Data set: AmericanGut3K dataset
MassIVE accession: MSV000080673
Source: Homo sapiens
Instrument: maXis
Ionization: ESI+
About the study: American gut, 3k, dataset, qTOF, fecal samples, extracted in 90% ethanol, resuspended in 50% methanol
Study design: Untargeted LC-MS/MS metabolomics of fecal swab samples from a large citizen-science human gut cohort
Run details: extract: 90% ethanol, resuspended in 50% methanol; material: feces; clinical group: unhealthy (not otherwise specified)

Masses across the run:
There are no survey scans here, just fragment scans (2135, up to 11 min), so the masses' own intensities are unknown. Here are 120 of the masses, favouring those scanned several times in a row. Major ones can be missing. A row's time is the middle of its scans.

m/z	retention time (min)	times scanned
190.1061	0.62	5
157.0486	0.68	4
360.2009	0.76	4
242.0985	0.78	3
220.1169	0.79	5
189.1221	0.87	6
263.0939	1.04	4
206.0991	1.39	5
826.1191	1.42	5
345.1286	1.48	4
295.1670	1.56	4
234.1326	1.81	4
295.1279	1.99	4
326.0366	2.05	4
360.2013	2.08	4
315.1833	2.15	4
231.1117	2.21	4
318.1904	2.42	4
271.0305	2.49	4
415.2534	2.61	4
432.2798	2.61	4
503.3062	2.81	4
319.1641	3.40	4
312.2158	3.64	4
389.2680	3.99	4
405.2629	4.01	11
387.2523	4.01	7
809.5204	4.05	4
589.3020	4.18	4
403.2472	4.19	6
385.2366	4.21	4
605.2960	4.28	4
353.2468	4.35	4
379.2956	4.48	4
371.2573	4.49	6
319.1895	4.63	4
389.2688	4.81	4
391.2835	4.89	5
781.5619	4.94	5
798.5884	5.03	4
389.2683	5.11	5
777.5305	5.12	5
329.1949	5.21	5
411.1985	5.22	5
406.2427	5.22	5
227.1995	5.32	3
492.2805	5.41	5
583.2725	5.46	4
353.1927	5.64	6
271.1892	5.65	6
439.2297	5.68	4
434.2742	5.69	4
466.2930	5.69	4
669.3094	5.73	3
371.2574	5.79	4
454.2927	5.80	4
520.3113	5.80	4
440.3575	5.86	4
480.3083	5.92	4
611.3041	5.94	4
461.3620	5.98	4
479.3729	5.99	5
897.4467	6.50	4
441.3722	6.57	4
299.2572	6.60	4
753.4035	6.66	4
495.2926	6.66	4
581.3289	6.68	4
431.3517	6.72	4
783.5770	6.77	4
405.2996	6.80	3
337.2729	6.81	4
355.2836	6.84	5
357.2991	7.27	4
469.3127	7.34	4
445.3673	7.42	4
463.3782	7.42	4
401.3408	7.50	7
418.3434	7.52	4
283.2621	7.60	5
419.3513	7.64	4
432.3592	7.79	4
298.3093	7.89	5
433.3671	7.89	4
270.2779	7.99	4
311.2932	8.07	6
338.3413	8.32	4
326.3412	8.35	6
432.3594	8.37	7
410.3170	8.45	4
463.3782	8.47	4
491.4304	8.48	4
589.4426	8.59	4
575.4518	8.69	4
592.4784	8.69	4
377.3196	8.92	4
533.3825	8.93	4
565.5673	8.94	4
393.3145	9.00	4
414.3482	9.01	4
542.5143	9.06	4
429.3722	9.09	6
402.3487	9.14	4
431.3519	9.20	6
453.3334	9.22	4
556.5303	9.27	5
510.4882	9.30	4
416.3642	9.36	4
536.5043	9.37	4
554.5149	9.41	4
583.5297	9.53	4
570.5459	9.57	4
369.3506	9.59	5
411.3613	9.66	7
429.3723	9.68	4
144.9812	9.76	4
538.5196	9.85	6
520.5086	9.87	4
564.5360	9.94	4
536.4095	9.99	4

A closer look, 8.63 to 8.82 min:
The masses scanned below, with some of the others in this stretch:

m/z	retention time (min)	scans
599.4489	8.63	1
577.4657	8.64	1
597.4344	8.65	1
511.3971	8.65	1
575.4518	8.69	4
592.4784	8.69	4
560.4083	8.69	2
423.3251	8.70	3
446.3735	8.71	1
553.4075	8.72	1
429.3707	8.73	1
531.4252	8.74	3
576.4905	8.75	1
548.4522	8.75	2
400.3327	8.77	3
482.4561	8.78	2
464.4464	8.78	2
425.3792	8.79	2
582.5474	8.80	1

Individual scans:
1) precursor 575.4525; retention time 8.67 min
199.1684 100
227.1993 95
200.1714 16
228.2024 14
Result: Likely CCCCCCCCCCCC(=O)OCCOCCOCCOCCOCCOC(=O)CCCCCCCCC or a close isomer (C32H62O8, [M+H]+). Confidence 0.71. Class: Glycerolipids.
Assigned peaks: 227.1993 C14H27O2+; 199.1684 C12H23O2+

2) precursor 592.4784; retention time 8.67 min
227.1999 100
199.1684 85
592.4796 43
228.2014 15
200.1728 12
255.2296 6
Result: Elutes with scan 1, and the two masses fit one molecule, C32H62O8, as [M+H]+ there and [M+NH4]+ here. That would make the ion C32H66NO8+.
Assigned peaks: 592.4796 precursor; 255.2296 C16H31O2+; 227.1999 C14H27O2+; 199.1684 C12H23O2+

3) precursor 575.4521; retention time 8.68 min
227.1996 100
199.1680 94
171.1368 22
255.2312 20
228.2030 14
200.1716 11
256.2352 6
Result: Likely CCCCCCCCCCCC(=O)OCCOCCOCCOCCOCCOC(=O)CCCCCCCCC or a close isomer (C32H62O8, [M+H]+). Confidence 0.71. Class: Glycerolipids.
Assigned peaks: 255.2312 C16H31O2+; 227.1996 C14H27O2+; 199.1680 C12H23O2+; 171.1368 C10H19O2+

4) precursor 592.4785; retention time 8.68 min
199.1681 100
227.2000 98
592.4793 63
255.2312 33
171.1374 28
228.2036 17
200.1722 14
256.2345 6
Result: Appears at about the same time as scan 1, and together they fit one molecule, C32H62O8, as [M+H]+ there and [M+NH4]+ here. The ion is then C32H66NO8+.
Assigned peaks: 592.4793 precursor; 255.2312 C16H31O2+; 227.2000 C14H27O2+; 199.1681 C12H23O2+; 171.1374 C10H19O2+

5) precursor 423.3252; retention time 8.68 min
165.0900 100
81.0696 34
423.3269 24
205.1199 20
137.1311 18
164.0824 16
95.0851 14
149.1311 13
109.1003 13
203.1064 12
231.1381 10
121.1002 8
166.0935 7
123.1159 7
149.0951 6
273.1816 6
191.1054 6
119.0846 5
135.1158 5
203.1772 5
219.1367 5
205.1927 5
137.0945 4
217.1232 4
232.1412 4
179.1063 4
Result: Composition C29H43O2+; not identified further. Confidence 1.00. Class: Prenol lipids.
Assigned peaks: 423.3269 precursor; 273.1816 C18H25O2+; 231.1381 C15H19O2+; 219.1367 C14H19O2+; 205.1927 C15H25+; 205.1199 C13H17O2+; 203.1772 C15H23+; 203.1064 C13H15O2+; 191.1054 C12H15O2+; 179.1063 C11H15O2+; 165.0900 C10H13O2+; 149.1311 C11H17+; 149.0951 C10H13O+; 137.1311 C10H17+; 137.0945 C9H13O+; 135.1158 C10H15+; 123.1159 C9H15+; 121.1002 C9H13+; 119.0846 C9H11+; 109.1003 C8H13+; 95.0851 C7H11+; 81.0696 C6H9+

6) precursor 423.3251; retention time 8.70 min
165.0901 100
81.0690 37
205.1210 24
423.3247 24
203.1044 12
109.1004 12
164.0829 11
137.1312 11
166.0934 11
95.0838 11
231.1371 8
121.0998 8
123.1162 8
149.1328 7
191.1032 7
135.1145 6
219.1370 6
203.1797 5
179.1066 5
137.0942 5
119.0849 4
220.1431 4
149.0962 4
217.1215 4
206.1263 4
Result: Ion formula probably C29H43O2+. Confidence 0.69. Class: Prenol lipids.
Assigned peaks: 423.3247 precursor; 231.1371 C15H19O2+; 219.1370 C14H19O2+; 217.1215 C14H17O2+; 205.1210 C13H17O2+; 203.1797 C15H23+; 203.1044 C13H15O2+; 179.1066 C11H15O2+; 165.0901 C10H13O2+; 149.1328 C11H17+; 149.0962 C10H13O+; 137.1312 C10H17+; 137.0942 C9H13O+; 123.1162 C9H15+; 121.0998 C9H13+; 119.0849 C9H11+; 109.1004 C8H13+; 95.0838 C7H11+; 81.0690 C6H9+
Candidates, with the chance of each: Vatiquinone, CC(C)=CCCC(C)=CCCC(C)=CCCC(C)(O)CCC1=C(C)C(=O)C(C)=C(C)C1=O as [M+H-H2O]+ 7%; CC(C=CC1C(C)CCCC1(C)C)=CC=CC1(C)CCc2c(C)c(O)c(C)c(C)c2O1 as [M+H]+ 6%; CC(C)=CCCC(C)=CCCC(C)=CC=CC1(C)CCc2c(C)c(O)c(C)c(C)c2O1 as [M+H]+ (in silico) 4%; other 83%

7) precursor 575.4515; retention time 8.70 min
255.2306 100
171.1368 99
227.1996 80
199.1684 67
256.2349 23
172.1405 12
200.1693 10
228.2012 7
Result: Ion formula probably C32H63O8+. Confidence 0.64.
Assigned peaks: 255.2306 C16H31O2+; 227.1996 C14H27O2+; 199.1684 C12H23O2+; 171.1368 C10H19O2+
Candidates for C32H62O8 [M+H]+, with the chance of each: CCCCCCCCCCCCCC(=O)OCCOCCOCCOCCOCCOC(=O)CCCCCCC (in silico) 16%; other 84%

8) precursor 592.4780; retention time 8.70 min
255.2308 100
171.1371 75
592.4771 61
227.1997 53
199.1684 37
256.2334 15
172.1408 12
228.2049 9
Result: Comes out with scan 1, and together they fit one molecule, C32H62O8, as [M+H]+ there and [M+NH4]+ here. The ion is then C32H66NO8+.
Assigned peaks: 592.4771 precursor; 255.2308 C16H31O2+; 227.1997 C14H27O2+; 199.1684 C12H23O2+; 171.1371 C10H19O2+
Candidates for C32H62O8 [M+NH4]+, with the chance of each: CCCCCCCCCCCCCC(=O)OCCOCCOCCOCCOCCOC(=O)CCCCCCC (in silico) 20%; CCCCCCCCCCCC(=O)OCCOCCOCCOCCOCCOC(=O)CCCCCCCCC 4%; other 76%

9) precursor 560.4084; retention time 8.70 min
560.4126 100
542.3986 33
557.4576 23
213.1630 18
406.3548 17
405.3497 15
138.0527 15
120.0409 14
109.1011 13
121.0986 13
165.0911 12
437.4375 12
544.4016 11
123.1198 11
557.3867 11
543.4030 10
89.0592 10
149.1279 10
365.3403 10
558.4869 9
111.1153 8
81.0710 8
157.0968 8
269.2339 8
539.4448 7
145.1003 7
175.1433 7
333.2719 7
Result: Losses from the precursor: H2O to 542.3986. Low-mass fragments fit 145.1003 C11H13+, 111.1153 C8H15+, 109.1011 C8H13+, 89.0592 C4H9O2+.

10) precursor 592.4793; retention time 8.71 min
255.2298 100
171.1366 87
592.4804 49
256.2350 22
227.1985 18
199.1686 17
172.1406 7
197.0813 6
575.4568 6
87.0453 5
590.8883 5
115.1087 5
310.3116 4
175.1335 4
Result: Comes out with scan 1, and the two masses fit one molecule, C32H62O8, as [M+H]+ there and [M+NH4]+ here. That would make the ion C32H66NO8+.
Assigned peaks: 592.4804 precursor; 255.2298 C16H31O2+; 227.1985 C14H27O2+; 199.1686 C12H23O2+; 197.0813 C10H13O4+; 171.1366 C10H19O2+
Candidates for C32H62O8 [M+NH4]+, with the chance of each: CCCCCCCCCCCCCC(=O)OCCOCCOCCOCCOCCOC(=O)CCCCCCC (in silico) 20%; CCCCCCCCCCCC(=O)OCCOCCOCCOCCOCCOC(=O)CCCCCCCCC 4%; other 76%

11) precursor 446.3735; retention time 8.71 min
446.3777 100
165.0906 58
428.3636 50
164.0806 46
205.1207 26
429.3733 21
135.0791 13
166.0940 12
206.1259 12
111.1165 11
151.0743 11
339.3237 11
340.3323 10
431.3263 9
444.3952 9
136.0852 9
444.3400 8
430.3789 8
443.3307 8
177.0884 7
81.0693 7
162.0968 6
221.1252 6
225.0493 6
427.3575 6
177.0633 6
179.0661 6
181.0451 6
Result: Losses from the precursor: H2O to 428.3636. Formula candidates: C27H48N3O2+ 0.89. If right, neutral C27H47N3O2, [M+H]+. Under C27H48N3O2+: peaks explained: 428.3636 C27H46N3O+, 340.3323 C20H42N3O+, 339.3237 C22H43O2+, 205.1207 C13H17O2+, 177.0633 C9H9N2O2+, 165.0906 C10H13O2+, 164.0806 C8H10N3O+, 151.0743 C9H11O2+, 136.0852 C7H10N3+, 135.0791 C9H11O+, 111.1165 C8H15+, 81.0693 C6H9+.

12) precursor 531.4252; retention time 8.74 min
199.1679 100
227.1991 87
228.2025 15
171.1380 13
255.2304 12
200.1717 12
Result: Ion formula probably C30H59O7+. Confidence 0.59.
Assigned peaks: 255.2304 C16H31O2+; 227.1991 C14H27O2+; 199.1679 C12H23O2+; 171.1380 C10H19O2+
Candidates for C30H58O7 [M+H]+, with the chance of each: CCCCCCCCCCCC(=O)OCCOCCOCCOCCOC(=O)CCCCCCCCC 48%; other 52%

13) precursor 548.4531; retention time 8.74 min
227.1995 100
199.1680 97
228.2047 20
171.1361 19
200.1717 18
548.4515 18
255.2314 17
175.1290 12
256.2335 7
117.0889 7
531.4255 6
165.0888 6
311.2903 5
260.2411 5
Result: Tentatively CCCCCCCCCCCC(=O)OCCOCCOCCOCCOC(=O)CCCCCCCCC or a related isomer (C30H58O7, [M+NH4]+). Confidence 0.53. Class: Fatty Acyls.
Assigned peaks: 548.4515 precursor; 531.4255 C30H59O7+ (NH3 lost); 311.2903 C20H39O2+; 255.2314 C16H31O2+; 227.1995 C14H27O2+; 199.1680 C12H23O2+; 171.1361 C10H19O2+; 165.0888 C10H13O2+

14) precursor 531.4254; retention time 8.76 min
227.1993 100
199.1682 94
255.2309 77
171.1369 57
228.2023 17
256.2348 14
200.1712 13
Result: Elutes with scan 13, and together they fit one molecule, C30H58O7, as [M+NH4]+ there and [M+H]+ here. The ion is then C30H59O7+.
Assigned peaks: 255.2309 C16H31O2+; 227.1993 C14H27O2+; 199.1682 C12H23O2+; 171.1369 C10H19O2+
Candidates for C30H58O7 [M+H]+, with the chance of each: CCCCCCCCCCCC(=O)OCCOCCOCCOCCOC(=O)CCCCCCCCC 48%; other 52%

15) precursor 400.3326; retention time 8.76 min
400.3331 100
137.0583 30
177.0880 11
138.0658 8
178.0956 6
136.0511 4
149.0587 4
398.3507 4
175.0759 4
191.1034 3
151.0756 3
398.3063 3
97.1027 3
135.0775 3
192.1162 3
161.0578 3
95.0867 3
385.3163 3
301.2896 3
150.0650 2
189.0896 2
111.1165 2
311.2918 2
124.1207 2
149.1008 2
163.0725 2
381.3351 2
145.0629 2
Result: Low-mass fragments fit 111.1165 C8H15+. Formula candidates: C25H42N3O+ 0.09.

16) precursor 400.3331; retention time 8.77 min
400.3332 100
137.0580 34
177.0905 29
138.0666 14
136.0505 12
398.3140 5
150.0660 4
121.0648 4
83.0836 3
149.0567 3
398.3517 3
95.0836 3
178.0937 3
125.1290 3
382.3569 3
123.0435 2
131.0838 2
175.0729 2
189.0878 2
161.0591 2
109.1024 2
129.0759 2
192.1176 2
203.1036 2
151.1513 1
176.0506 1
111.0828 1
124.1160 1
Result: Formula candidates: C23H47NO2P+ 0.10.

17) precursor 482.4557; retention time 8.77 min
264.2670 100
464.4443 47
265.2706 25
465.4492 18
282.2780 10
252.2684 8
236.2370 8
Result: Lipid: Cer 18:1;O2/12:0 (C30H59NO3, [M+H]+).
Assigned peaks: 464.4443 C30H58NO2+ (H2O lost); 282.2780 C18H36NO+; 264.2670 C18H34N+; 252.2684 C17H34N+; 236.2370 C16H30N+

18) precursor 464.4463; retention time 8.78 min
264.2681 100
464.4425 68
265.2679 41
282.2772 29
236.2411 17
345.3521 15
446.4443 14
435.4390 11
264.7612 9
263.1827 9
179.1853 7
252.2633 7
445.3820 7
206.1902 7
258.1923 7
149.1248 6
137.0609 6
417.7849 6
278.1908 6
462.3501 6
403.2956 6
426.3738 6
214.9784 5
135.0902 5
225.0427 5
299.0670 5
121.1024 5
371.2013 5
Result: Elutes with scan 17, and the two masses fit one molecule, C30H59NO3, as [M+H]+ there and [M+H-H2O]+ here. So this ion is probably C30H58NO2+.
Assigned peaks: 464.4425 precursor; 345.3521 C25H45+; 282.2772 C18H36NO+; 264.2681 C18H34N+; 206.1902 C14H24N+

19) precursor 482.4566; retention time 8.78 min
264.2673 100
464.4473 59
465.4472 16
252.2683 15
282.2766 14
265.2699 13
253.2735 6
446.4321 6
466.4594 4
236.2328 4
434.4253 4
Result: [M+H]+ of Cer 18:1;O2/12:0, C30H59NO3 (rule-based lipid annotation). Double-bond positions are not determined.
Assigned peaks: 464.4473 C30H58NO2+ (H2O lost); 446.4321 C30H56NO+ (2 H2O lost); 282.2766 C18H36NO+; 264.2673 C18H34N+; 252.2683 C17H34N+

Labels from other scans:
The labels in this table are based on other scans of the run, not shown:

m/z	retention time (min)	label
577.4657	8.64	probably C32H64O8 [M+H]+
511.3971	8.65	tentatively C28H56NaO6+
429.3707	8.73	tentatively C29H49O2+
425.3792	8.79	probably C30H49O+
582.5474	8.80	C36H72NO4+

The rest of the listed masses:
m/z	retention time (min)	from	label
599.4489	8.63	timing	probably [M+Na]+ of the molecule that gives 577.4657 (C32H64O8)
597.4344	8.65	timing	probably [M+Na]+ of the molecule that gives 575.4518 (C32H62O8), usually a lab contaminant
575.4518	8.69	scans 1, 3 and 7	likely CCCCCCCCCCCC(=O)OCCOCCOCCOCCOCCOC(=O)CCCCCCCCC or an isomer, C32H62O8 [M+H]+, usually a lab contaminant
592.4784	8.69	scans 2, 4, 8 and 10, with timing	probably [M+NH4]+ of the molecule that gives 575.4518 (C32H62O8), usually a lab contaminant
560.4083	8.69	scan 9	unknown
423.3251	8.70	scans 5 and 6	C29H43O2+
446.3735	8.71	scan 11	unknown
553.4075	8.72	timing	probably [M+Na]+ of the molecule that gives 548.4522 (tentatively CCCCCCCCCCCC(=O)OCCOCCOCCOCCOC(=O)CCCCCCCCC or an isomer), usually a lab contaminant
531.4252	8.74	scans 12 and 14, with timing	probably [M+H]+ of the molecule that gives 548.4522 (tentatively CCCCCCCCCCCC(=O)OCCOCCOCCOCCOC(=O)CCCCCCCCC or an isomer), usually a lab contaminant
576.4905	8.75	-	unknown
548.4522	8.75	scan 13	tentatively CCCCCCCCCCCC(=O)OCCOCCOCCOCCOC(=O)CCCCCCCCC or an isomer, C30H58O7 [M+NH4]+, usually a lab contaminant
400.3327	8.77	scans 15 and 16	unknown
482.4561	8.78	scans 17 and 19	Cer 18:1;O2/12:0, C30H59NO3 [M+H]+
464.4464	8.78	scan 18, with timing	probably [M+H-H2O]+ of the molecule that gives 482.4561 (Cer 18:1;O2/12:0)

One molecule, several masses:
- At 8.64 min, 2 masses probably come from one molecule, C32H64O8: 577.4657 [M+H]+ and 599.4489 [M+Na]+.
- At 8.69 min, 3 masses probably come from one molecule, likely CCCCCCCCCCCC(=O)OCCOCCOCCOCCOCCOC(=O)CCCCCCCCC or an isomer (C32H62O8), usually a lab contaminant: 575.4518 [M+H]+, 597.4344 [M+Na]+ and 592.4784 [M+NH4]+.
- At 8.75 min, 3 masses probably come from one molecule, tentatively CCCCCCCCCCCC(=O)OCCOCCOCCOCCOC(=O)CCCCCCCCC or an isomer (C30H58O7), usually a lab contaminant: 548.4522 [M+NH4]+, 531.4252 [M+H]+ and 553.4075 [M+Na]+.
- At 8.78 min, 2 masses probably come from one molecule, Cer 18:1;O2/12:0 (C30H59NO3): 482.4561 [M+H]+ and 464.4464 [M+H-H2O]+.